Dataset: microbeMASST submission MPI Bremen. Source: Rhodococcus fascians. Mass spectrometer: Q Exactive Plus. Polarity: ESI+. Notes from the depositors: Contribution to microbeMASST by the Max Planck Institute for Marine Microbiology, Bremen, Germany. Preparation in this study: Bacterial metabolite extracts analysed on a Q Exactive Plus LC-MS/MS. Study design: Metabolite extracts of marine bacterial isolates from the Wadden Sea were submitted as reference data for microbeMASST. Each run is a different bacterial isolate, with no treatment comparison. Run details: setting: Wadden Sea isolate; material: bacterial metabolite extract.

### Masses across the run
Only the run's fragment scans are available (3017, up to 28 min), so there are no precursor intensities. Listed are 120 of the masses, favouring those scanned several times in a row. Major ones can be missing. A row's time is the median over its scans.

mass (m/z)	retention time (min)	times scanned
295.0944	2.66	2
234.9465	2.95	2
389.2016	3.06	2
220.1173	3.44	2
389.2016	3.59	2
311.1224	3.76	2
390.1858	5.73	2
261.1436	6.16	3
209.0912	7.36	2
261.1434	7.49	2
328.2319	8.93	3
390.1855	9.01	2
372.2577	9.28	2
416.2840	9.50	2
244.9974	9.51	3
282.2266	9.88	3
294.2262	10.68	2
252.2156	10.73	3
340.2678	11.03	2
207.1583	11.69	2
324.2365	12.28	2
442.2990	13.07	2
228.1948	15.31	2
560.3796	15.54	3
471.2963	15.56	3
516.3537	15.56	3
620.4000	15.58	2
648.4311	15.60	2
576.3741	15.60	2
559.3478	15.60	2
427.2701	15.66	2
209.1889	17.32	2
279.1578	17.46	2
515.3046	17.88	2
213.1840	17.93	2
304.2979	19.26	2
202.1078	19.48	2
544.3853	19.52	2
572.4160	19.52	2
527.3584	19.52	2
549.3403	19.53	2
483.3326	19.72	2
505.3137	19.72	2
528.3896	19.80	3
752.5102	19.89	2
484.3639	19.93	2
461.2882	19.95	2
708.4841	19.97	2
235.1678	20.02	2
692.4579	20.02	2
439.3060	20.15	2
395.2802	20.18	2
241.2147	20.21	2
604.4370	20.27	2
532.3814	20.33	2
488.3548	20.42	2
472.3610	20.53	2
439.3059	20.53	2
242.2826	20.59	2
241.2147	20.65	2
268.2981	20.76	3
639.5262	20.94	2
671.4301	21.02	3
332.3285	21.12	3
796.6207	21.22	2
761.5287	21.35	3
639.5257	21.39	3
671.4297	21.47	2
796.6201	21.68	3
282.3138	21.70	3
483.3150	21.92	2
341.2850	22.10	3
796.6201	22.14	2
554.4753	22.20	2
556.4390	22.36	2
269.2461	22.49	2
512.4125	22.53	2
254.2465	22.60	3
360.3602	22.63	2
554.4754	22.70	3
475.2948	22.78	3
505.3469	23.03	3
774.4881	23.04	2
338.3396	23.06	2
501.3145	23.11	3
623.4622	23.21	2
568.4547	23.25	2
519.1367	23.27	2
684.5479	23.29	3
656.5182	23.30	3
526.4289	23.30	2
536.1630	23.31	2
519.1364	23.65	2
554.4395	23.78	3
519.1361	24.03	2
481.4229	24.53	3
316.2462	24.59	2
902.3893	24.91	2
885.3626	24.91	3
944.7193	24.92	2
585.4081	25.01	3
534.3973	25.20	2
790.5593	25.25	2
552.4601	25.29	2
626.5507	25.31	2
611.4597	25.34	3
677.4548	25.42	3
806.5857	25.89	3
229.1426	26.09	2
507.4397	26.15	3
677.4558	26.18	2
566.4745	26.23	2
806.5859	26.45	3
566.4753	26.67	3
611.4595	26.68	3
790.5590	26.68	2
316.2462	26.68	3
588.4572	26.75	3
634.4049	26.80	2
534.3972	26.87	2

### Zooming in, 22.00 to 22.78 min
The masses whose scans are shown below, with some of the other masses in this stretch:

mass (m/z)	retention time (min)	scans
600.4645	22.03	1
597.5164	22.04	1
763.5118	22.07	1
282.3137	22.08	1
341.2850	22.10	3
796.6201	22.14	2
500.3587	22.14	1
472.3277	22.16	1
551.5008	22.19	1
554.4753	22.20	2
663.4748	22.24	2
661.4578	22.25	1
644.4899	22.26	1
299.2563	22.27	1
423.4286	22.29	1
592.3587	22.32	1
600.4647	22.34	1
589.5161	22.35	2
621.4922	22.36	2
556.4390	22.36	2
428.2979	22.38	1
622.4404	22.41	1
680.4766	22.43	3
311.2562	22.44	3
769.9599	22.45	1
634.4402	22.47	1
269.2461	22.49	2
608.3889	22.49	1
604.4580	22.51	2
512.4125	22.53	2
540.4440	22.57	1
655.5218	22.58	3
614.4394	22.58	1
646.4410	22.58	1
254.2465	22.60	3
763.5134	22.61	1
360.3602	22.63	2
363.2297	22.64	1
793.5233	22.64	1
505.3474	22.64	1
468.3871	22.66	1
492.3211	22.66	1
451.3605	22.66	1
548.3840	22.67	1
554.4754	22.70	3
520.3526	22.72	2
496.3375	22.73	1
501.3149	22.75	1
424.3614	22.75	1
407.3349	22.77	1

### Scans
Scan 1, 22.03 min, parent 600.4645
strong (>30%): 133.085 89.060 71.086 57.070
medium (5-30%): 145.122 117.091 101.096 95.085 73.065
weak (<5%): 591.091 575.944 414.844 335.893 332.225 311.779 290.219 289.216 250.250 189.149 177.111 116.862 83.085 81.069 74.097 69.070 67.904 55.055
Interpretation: Tentative: Polidocanol (C30H62O10, [M+NH4]+), CCCCCCCCCCCCOCCOCCOCCOCCOCCOCCOCCOCCOCCO, or a close isomer. The spectrum does not place double bonds or branches. Class: Organooxygen compounds.
Peak assignments: 133.085 C6H13O3+ | 117.091 C6H13O2+ | 89.060 C4H9O2+ | 73.065 C4H9O+ | 71.086 C5H11+ | 57.070 C4H9+

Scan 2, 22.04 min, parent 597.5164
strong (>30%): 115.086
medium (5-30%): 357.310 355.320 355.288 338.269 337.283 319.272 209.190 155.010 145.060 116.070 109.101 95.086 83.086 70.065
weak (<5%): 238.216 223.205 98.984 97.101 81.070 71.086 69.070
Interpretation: Ion C35H69N2O5+, likely [M+H]+ of C35H68N2O5; structure open. Likely class: Carboxylic acids and derivatives.
Possible structures for C35H68N2O5 [M+H]+ (probability): CCCCCCCCCCCCC(CC(=O)NC(CCCN)C(=O)O)OC(=O)CCCCCCCCCCCC(C)C (in silico): 10% | CC(C)CCCCCCCCCCCC(=O)OC(CCCCCCCCCC(C)C)CC(=O)NC(CCCN)C(=O)O (in silico): 5% | CCCCCCCCCCCCCCC(=O)OC(CCCCCCC)CCCCCCC(=O)NC(CCCN)C(=O)O: 3% | 5-amino-2-(9-undecanoyloxynonadecanoylamino)pentanoic acid, CCCCCCCCCCC(=O)OC(CCCCCCCCCC)CCCCCCCC(=O)NC(CCCN)C(=O)O: 3% | not listed: 79%
Peak assignments: 357.310 C20H41N2O3+ | 355.320 C22H43O3+ | 338.269 C20H36NO3+ | 223.205 C15H27O+ | 209.190 C14H25O+ | 145.060 C5H9N2O3+ | 116.070 C5H10NO2+ | 115.086 C5H11N2O+ | 109.101 C8H13+ | 97.101 C7H13+ | 95.086 C7H11+ | 83.086 C6H11+ | 81.070 C6H9+ | 70.065 C4H8N+ | 69.070 C5H9+

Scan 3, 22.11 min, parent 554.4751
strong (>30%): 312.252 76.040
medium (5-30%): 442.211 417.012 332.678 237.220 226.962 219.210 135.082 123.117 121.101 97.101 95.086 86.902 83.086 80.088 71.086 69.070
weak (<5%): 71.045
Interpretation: The ion is C33H64NO5+. Likely class: Carboxylic acids and derivatives.
Peak assignments: 312.252 C18H34NO3+ | 237.220 C16H29O+ | 219.210 C16H27+ | 121.101 C9H13+ | 97.101 C7H13+ | 95.086 C7H11+ | 83.086 C6H11+ | 76.040 C2H6NO2+ | 71.086 C5H11+ | 69.070 C5H9+

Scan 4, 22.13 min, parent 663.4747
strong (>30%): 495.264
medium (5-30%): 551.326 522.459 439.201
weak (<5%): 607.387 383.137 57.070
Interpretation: Best ion formula, uncertain: C35H69NO8P+. What was isolated is the M+1 isotope of that ion.

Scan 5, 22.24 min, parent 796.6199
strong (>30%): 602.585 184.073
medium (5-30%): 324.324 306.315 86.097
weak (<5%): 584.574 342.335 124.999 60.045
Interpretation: [M+H]+ of PC O-38:4, C46H86NO7P (rule-based lipid annotation). Only the total of carbons and double bonds is known.
Peak assignments: 602.585 C40H76NO2+ | 324.324 C21H42NO+ | 306.315 C21H40N+ | 184.073 C5H15NO4P+ | 86.097 C5H12N+

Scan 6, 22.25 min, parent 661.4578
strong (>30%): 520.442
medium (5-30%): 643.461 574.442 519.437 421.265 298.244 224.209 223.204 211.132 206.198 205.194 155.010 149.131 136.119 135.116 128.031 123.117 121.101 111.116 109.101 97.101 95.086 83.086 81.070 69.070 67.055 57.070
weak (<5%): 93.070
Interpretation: Losses from the precursor: C2H8NO4P to 520.442. By mass alone: 135.116 C10H15+, 121.101 C9H13+, 111.116 C8H15+, 109.101 C8H13+, 97.101 C7H13+, 95.086 C7H11+, 83.086 C6H11+, 81.070 C6H9+, 69.070 C5H9+, 67.055 C5H7+, 57.070 C4H9+.

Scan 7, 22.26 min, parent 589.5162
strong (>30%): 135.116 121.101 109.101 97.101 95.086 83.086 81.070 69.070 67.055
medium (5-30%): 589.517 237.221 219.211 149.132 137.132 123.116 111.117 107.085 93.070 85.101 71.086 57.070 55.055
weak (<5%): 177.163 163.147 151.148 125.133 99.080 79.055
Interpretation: The ion is C38H69O4+. Likely class: Glycerolipids.
Peak assignments: 589.517 C38H69O4+ (precursor) | 237.221 C16H29O+ | 219.211 C16H27+ | 149.132 C11H17+ | 137.132 C10H17+ | 135.116 C10H15+ | 121.101 C9H13+ | 111.117 C8H15+ | 109.101 C8H13+ | 107.085 C8H11+ | 97.101 C7H13+ | 95.086 C7H11+ | 93.070 C7H9+ | 85.101 C6H13+ | 83.086 C6H11+ | 81.070 C6H9+ | 79.055 C6H7+ | 71.086 C5H11+ | 69.070 C5H9+ | 67.055 C5H7+ | 57.070 C4H9+ | 55.055 C4H7+

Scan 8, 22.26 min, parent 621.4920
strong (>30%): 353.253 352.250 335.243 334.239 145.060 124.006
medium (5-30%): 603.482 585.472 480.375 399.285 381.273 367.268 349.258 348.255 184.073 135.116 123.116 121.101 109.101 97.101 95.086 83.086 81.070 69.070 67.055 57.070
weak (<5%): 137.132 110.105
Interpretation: Ion C34H70NO6S+, likely [M+H]+ of C34H69NO6S; structure open. Likely class: Fatty Acyls. What was isolated is the M+1 isotope of that ion.

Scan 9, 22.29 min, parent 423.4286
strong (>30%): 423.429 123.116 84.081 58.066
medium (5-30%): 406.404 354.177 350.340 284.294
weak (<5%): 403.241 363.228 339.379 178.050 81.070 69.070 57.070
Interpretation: Likely N-(2,2,6,6-tetramethylpiperidin-4-yl)octadecanamide, CCCCCCCCCCCCCCCCCC(=O)NC1CC(C)(C)NC(C)(C)C1 or a close isomer (C27H54N2O, [M+H]+). Likely class: Fatty Acyls.
Peak assignments: 423.429 C27H55N2O+ (precursor) | 406.404 C27H52NO+ | 284.294 C18H38NO+ | 84.081 C5H10N+ | 58.066 C3H8N+

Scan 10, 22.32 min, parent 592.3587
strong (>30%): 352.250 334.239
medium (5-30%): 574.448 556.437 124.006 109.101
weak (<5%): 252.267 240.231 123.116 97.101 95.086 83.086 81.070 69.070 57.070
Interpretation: Best ion formula, uncertain: C29H55NO9P+. This scan alone may not settle the call.

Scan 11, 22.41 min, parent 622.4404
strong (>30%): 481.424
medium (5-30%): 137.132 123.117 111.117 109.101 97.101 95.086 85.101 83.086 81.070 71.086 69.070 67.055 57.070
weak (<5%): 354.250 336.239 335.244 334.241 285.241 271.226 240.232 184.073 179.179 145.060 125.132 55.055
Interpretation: Fragments are those of a phosphatidylethanolamine. Mass fits PE 27:0, C32H64NO8P, as [M+H]+. Sum composition; the individual chains are not resolved.
Peak assignments: 481.424 C30H57O4+ | 240.232 C15H30NO+ | 137.132 C10H17+ | 111.117 C8H15+ | 109.101 C8H13+ | 97.101 C7H13+ | 95.086 C7H11+ | 85.101 C6H13+ | 83.086 C6H11+ | 81.070 C6H9+ | 71.086 C5H11+ | 69.070 C5H9+ | 67.055 C5H7+ | 57.070 C4H9+

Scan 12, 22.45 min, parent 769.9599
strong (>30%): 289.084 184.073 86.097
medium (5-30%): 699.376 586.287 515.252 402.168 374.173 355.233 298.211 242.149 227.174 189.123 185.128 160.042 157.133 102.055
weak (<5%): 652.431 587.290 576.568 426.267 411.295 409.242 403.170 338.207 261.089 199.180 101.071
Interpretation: By mass alone: 102.055 C4H8NO2+, 86.097 C5H12N+.

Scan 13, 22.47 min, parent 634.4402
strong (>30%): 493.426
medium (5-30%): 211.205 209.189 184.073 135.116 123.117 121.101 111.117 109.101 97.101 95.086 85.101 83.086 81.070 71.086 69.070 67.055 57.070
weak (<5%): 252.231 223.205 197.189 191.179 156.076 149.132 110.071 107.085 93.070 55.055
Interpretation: The ion is C33H65NO8P+.
Peak assignments: 493.426 C31H57O4+ | 211.205 C14H27O+ | 209.189 C14H25O+ | 191.179 C14H23+ | 184.073 C5H15NO4P+ | 149.132 C11H17+ | 135.116 C10H15+ | 121.101 C9H13+ | 111.117 C8H15+ | 109.101 C8H13+ | 97.101 C7H13+ | 95.086 C7H11+ | 85.101 C6H13+ | 83.086 C6H11+ | 81.070 C6H9+ | 71.086 C5H11+ | 69.070 C5H9+ | 67.055 C5H7+ | 57.070 C4H9+ | 55.055 C4H7+

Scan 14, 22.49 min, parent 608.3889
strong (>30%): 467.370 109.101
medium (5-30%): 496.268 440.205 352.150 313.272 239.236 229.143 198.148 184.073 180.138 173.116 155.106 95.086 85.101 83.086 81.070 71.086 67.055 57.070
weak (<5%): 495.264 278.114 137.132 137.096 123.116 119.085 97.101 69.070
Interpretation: The ion is C30H59NO9P+. Likely class: Glycerophospholipids.
Peak assignments: 496.268 C22H43NO9P+ | 467.370 C28H51O5+ | 440.205 C18H35NO9P+ | 352.150 C14H27NO7P+ | 313.272 C19H37O3+ | 239.236 C16H31O+ | 229.143 C12H21O4+ | 198.148 C11H20NO2+ | 184.073 C5H15NO4P+ | 180.138 C11H18NO+ | 173.116 C9H17O3+ | 155.106 C9H15O2+ | 109.101 C8H13+ | 97.101 C7H13+ | 95.086 C7H11+ | 85.101 C6H13+ | 83.086 C6H11+ | 81.070 C6H9+ | 71.086 C5H11+ | 67.055 C5H7+ | 57.070 C4H9+

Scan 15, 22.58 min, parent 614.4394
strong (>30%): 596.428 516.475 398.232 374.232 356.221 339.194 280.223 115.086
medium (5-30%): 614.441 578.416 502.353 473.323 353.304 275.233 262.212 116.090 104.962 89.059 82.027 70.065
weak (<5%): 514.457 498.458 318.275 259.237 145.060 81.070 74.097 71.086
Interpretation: Best ion formula, uncertain: C32H65NNaO6S+.
Possible structures for C32H65NO6S [M+Na]+ (probability): CC(C)CCCCCCCCCCCC(O)C(CS(=O)(=O)O)NC(=O)C(O)CCCCCCCCCCC(C)C: 19% | not listed: 81%
Peak assignments: 614.441 C32H65NNaO6S+ (precursor) | 516.475 C32H63NNaO2+ | 398.232 C19H37NNaO4S+ | 374.232 C17H37NNaO4S+ | 356.221 C17H35NNaO3S+ | 353.304 C22H41O3+ | 339.194 C17H32NaO3S+ | 318.275 C19H37NNaO+ | 280.223 C15H31NNaO2+ | 104.962 H2NaO3S+ | 82.027 C2H5NNaO+ | 81.070 C6H9+ | 70.065 C4H8N+

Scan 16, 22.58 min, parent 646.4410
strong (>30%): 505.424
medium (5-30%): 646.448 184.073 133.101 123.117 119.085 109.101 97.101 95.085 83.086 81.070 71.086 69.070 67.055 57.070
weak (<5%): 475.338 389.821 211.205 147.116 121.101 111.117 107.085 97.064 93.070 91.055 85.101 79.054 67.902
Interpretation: The ion is C34H65NO8P+. Likely class: Glycerophospholipids.
Peak assignments: 646.448 C34H65NO8P+ (precursor) | 505.424 C32H57O4+ | 211.205 C14H27O+ | 184.073 C5H15NO4P+ | 133.101 C10H13+ | 121.101 C9H13+ | 119.085 C9H11+ | 111.117 C8H15+ | 109.101 C8H13+ | 97.101 C7H13+ | 95.085 C7H11+ | 85.101 C6H13+ | 83.086 C6H11+ | 81.070 C6H9+ | 71.086 C5H11+ | 69.070 C5H9+ | 67.055 C5H7+ | 57.070 C4H9+

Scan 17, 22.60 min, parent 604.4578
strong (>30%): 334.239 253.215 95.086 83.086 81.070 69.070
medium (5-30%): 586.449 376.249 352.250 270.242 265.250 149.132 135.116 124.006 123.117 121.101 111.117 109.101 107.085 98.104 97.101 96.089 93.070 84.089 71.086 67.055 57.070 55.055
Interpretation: Best ion formula, uncertain: C33H66NO6S+. Likely class: Fatty Acyls.
Peak assignments: 586.449 C33H64NO5S+ | 352.250 C17H38NO4S+ | 334.239 C17H36NO3S+ | 270.242 C16H32NO2+ | 253.215 C16H29O2+ | 149.132 C11H17+ | 135.116 C10H15+ | 124.006 C2H6NO3S+ | 121.101 C9H13+ | 111.117 C8H15+ | 109.101 C8H13+ | 107.085 C8H11+ | 97.101 C7H13+ | 95.086 C7H11+ | 93.070 C7H9+ | 83.086 C6H11+ | 81.070 C6H9+ | 71.086 C5H11+ | 69.070 C5H9+ | 67.055 C5H7+ | 57.070 C4H9+ | 55.055 C4H7+

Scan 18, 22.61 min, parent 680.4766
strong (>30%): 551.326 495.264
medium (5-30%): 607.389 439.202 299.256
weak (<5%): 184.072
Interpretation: Tentatively Tris(2,4-di-tert-butylphenyl)phosphate, CC(C)(C)c1ccc(OP(=O)(Oc2ccc(C(C)(C)C)cc2C(C)(C)C)Oc2ccc(C(C)(C)C)cc2C(C)(C)C)c(C(C)(C)C)c1 (C42H63O4P, [M+NH4]+). Likely class: Organic phosphoric acids and derivatives.
Possible structures for C42H63O4P [M+NH4]+ (probability): Tris(2,4-di-tert-butylphenyl)phosphate, CC(C)(C)c1ccc(OP(=O)(Oc2ccc(C(C)(C)C)cc2C(C)(C)C)Oc2ccc(C(C)(C)C)cc2C(C)(C)C)c(C(C)(C)C)c1: 63% | not listed: 37%
Peak assignments: 607.389 C38H56O4P+ | 551.326 C34H48O4P+ | 495.264 C30H40O4P+ | 439.202 C26H32O4P+

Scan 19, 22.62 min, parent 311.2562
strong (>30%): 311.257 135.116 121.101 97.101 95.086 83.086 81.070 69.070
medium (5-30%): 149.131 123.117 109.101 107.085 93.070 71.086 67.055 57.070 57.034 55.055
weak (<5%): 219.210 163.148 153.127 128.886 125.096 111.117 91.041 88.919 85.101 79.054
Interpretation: The ion is C19H35O3+. Likely class: Glycerolipids. May be an in-source fragment.
Peak assignments: 311.257 C19H35O3+ (precursor) | 219.210 C16H27+ | 163.148 C12H19+ | 153.127 C10H17O+ | 149.131 C11H17+ | 135.116 C10H15+ | 125.096 C8H13O+ | 121.101 C9H13+ | 111.117 C8H15+ | 109.101 C8H13+ | 107.085 C8H11+ | 97.101 C7H13+ | 95.086 C7H11+ | 93.070 C7H9+ | 85.101 C6H13+ | 83.086 C6H11+ | 81.070 C6H9+ | 79.054 C6H7+ | 71.086 C5H11+ | 69.070 C5H9+ | 67.055 C5H7+ | 57.070 C4H9+ | 57.034 C3H5O+ | 55.055 C4H7+

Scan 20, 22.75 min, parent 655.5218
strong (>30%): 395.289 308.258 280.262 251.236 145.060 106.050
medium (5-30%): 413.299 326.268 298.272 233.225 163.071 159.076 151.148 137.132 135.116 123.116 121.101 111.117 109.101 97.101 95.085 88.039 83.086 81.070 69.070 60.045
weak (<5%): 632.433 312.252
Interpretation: Ion C37H71N2O7+, likely [M+H]+ of C37H70N2O7; structure open.
Peak assignments: 413.299 C22H41N2O5+ | 395.289 C22H39N2O4+ | 326.268 C19H36NO3+ | 308.258 C19H34NO2+ | 298.272 C18H36NO2+ | 280.262 C18H34NO+ | 251.236 C17H31O+ | 233.225 C17H29+ | 163.071 C5H11N2O4+ | 159.076 C6H11N2O3+ | 151.148 C11H19+ | 145.060 C5H9N2O3+ | 137.132 C10H17+ | 135.116 C10H15+ | 121.101 C9H13+ | 111.117 C8H15+ | 109.101 C8H13+ | 106.050 C3H8NO3+ | 97.101 C7H13+ | 95.085 C7H11+ | 88.039 C3H6NO2+ | 83.086 C6H11+ | 81.070 C6H9+ | 69.070 C5H9+ | 60.045 C2H6NO+

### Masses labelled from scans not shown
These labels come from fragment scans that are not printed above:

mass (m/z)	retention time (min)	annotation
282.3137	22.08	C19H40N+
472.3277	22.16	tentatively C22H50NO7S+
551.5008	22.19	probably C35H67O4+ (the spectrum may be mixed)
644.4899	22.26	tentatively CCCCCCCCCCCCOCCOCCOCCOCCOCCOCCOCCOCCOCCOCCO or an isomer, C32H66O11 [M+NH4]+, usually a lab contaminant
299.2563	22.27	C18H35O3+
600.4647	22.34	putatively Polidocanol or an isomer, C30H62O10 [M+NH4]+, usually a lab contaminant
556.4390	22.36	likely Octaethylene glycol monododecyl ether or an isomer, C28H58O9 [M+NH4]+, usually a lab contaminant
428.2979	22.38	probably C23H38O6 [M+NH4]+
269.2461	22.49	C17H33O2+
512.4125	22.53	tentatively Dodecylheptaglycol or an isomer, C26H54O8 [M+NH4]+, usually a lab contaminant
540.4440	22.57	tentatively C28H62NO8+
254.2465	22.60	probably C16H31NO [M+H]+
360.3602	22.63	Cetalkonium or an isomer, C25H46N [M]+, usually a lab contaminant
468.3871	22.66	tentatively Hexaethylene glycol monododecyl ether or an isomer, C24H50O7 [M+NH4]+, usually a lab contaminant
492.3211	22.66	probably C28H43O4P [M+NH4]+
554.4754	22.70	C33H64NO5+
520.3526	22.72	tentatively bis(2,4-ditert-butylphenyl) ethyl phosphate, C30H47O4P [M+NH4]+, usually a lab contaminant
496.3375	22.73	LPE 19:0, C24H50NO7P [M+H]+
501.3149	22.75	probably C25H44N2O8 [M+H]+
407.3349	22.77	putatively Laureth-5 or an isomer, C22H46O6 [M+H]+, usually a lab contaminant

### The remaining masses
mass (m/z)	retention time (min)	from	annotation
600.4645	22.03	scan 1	tentatively Polidocanol or an isomer, C30H62O10 [M+NH4]+, usually a lab contaminant
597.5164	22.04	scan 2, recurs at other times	probably C35H68N2O5 [M+H]+ (perhaps background, or a peak's tail)
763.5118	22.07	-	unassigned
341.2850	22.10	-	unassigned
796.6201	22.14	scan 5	PC O-38:4, C46H86NO7P [M+H]+
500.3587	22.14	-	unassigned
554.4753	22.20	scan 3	C33H64NO5+
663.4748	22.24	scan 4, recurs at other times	perhaps an isotope peak of C35H69NO8P+ (perhaps background, or a peak's tail)
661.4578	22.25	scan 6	unassigned
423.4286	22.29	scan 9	likely N-(2,2,6,6-tetramethylpiperidin-4-yl)octadecanamide or an isomer, C27H54N2O [M+H]+, usually a lab contaminant
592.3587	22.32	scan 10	tentatively C29H55NO9P+
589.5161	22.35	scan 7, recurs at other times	C38H69O4+ (perhaps background, or a peak's tail)
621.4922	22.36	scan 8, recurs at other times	perhaps an isotope peak of C34H70NO6S+ (perhaps background, or a peak's tail)
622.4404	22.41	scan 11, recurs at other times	PE 27:0, C32H64NO8P [M+H]+ (perhaps background, or a peak's tail)
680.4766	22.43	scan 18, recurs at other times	tentatively Tris(2,4-di-tert-butylphenyl)phosphate, C42H63O4P [M+NH4]+, usually a lab contaminant (perhaps background, or a peak's tail)
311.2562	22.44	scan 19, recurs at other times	C19H35O3+ (perhaps background, or a peak's tail)
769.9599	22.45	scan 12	unassigned
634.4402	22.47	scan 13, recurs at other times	C33H65NO8P+ (perhaps background, or a peak's tail)
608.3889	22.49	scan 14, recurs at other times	C30H59NO9P+ (perhaps background, or a peak's tail)
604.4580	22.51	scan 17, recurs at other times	tentatively C33H66NO6S+ (perhaps background, or a peak's tail)
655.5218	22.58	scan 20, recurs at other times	probably C37H70N2O7 [M+H]+ (perhaps background, or a peak's tail)
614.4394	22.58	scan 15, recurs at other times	tentatively C32H65NNaO6S+ (perhaps background, or a peak's tail)
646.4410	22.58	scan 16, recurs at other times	C34H65NO8P+ (perhaps background, or a peak's tail)
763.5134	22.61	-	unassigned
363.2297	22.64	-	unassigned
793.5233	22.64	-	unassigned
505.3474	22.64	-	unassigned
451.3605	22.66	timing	probably [M+H]+ of the molecule that gives 468.3871 (tentatively Hexaethylene glycol monododecyl ether or an isomer), usually a lab contaminant
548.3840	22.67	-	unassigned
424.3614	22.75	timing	probably [M+NH4]+ of the molecule that gives 407.3349 (putatively Laureth-5 or an isomer), usually a lab contaminant

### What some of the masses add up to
- At 22.66 min, 2 masses probably come from one molecule, tentatively Hexaethylene glycol monododecyl ether or an isomer (C24H50O7), usually a lab contaminant: 468.3871 [M+NH4]+ and 451.3605 [M+H]+.
- At 22.77 min, 2 masses probably come from one molecule, putatively Laureth-5 or an isomer (C22H46O6), usually a lab contaminant: 407.3349 [M+H]+ and 424.3614 [M+NH4]+.